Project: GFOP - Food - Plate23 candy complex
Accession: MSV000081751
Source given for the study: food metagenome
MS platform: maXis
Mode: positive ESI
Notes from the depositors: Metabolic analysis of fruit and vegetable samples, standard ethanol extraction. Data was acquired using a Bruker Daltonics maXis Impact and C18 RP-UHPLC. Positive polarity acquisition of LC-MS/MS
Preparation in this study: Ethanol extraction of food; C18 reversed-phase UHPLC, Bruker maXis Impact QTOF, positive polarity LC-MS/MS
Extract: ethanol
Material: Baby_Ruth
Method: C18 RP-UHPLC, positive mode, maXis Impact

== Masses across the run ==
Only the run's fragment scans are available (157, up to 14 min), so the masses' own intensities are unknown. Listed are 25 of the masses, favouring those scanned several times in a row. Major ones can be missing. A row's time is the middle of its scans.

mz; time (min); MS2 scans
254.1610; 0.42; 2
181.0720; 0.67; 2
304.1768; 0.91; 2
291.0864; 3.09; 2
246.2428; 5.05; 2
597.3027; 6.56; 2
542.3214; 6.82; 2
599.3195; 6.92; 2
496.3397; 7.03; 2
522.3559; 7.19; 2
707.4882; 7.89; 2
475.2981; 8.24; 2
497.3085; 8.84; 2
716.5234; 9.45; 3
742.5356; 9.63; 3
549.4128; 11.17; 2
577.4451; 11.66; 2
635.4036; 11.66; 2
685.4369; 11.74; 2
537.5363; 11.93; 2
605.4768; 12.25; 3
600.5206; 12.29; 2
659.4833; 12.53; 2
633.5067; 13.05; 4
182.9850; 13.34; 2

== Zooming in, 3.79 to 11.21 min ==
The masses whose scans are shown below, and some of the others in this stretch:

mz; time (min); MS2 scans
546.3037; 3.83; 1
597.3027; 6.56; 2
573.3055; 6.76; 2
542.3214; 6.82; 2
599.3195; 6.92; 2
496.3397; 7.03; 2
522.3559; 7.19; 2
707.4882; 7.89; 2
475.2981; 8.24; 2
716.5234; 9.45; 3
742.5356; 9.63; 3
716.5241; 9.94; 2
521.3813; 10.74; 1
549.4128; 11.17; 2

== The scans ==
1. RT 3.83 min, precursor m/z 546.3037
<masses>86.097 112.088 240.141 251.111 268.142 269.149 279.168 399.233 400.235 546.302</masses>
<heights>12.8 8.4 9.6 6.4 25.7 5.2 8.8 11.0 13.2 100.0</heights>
Ion C26H40N7O6+, likely [M+H]+ of C26H39N7O6; structure open. (p = 0.91). Class: Polypeptides. A better scan would help confirm this.
Structure candidates for C26H39N7O6 [M+H]+, most likely first:
  CC(C)CC(NC(=O)C(CCCNC(=N)N)NC(=O)C1CCC(=O)N1)C(=O)NC(Cc1ccccc1)C(=O)O (in silico) 8%
  CCC(C)C(NC(=O)C(CCCNC(=N)N)NC(=O)C1CCC(=O)N1)C(=O)NC(Cc1ccccc1)C(=O)O (in silico) 7%
  something else 85%
Peak formulas, by exact mass:
  m/z 86.097 C5H12N+
  m/z 269.149 C13H21N2O4+
  m/z 399.233 C17H31N6O5+
  m/z 546.302 precursor

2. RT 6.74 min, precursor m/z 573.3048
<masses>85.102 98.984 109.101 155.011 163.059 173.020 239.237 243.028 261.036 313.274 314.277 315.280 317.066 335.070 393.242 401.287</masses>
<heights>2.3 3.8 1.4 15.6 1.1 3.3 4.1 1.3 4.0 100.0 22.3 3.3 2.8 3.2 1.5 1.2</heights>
Probably LPI 16:0, C25H49O12P, as [M+H]+. (p = 0.90).
Peak formulas, by exact mass:
  m/z 155.011 C3H8O5P+
  m/z 239.237 C16H31O+
  m/z 261.036 C6H14O9P+
  m/z 313.274 C19H37O3+

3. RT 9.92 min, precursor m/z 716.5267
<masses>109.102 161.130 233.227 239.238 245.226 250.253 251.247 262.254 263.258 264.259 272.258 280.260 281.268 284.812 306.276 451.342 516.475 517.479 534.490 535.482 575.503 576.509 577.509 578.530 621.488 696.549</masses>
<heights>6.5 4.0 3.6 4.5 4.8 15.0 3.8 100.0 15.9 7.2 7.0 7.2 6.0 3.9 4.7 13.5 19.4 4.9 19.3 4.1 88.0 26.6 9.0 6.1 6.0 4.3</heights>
The ion is C39H75NO8P+. (p = 0.93). Class: Glycerophospholipids.
Peak formulas, by exact mass:
  m/z 109.102 C8H13+
  m/z 245.226 C18H29+
  m/z 250.253 C17H32N+
  m/z 272.258 C16H34NO2+
  m/z 451.342 C27H47O5+
  m/z 516.475 C34H62NO2+
  m/z 575.503 C37H67O4+
  m/z 576.509 C33H71NO4P+

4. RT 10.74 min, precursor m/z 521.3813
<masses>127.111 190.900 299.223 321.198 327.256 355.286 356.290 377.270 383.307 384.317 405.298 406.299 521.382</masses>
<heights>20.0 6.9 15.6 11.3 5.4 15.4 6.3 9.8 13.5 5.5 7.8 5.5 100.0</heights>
The ion is C29H54NaO6+. A better scan would help confirm this.

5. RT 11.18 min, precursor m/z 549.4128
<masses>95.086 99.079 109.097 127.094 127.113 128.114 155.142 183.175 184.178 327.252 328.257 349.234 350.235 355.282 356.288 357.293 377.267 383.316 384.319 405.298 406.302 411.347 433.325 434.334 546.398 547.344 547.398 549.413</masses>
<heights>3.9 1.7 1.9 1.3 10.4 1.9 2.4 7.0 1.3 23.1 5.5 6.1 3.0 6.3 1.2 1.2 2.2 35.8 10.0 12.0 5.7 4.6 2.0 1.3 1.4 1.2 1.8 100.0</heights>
The ion is C31H58NaO6+.

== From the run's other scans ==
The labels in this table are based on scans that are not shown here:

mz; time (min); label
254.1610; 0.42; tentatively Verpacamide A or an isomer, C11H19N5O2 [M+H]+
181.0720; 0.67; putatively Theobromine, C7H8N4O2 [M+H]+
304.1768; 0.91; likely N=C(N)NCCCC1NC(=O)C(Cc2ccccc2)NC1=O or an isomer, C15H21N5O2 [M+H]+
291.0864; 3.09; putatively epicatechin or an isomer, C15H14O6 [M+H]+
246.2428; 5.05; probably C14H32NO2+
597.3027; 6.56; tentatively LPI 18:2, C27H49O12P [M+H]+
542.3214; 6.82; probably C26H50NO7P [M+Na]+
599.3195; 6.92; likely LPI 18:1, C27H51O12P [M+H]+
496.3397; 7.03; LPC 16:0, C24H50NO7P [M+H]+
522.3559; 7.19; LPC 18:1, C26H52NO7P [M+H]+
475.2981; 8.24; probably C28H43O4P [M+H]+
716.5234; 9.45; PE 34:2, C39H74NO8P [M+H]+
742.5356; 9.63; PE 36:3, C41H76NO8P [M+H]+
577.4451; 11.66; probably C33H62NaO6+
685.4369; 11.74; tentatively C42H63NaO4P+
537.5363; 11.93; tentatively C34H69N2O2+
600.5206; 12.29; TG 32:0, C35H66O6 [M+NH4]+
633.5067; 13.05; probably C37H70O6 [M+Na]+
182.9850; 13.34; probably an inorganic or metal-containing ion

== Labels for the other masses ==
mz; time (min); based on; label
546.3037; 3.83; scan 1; probably C26H39N7O6 [M+H]+
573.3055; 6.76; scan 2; likely LPI 16:0, C25H49O12P [M+H]+
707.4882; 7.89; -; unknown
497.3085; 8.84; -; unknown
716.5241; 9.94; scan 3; C39H75NO8P+
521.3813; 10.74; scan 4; probably C29H54NaO6+
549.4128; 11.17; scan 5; probably C31H58NaO6+
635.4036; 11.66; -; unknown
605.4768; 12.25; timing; probably [M+Na]+ of the molecule that gives 600.5206 (TG 32:0)
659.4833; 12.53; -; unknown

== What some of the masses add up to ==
- At 12.29 min, 2 masses probably come from one molecule, TG 32:0 (C35H66O6): 600.5206 [M+NH4]+ and 605.4768 [M+Na]+.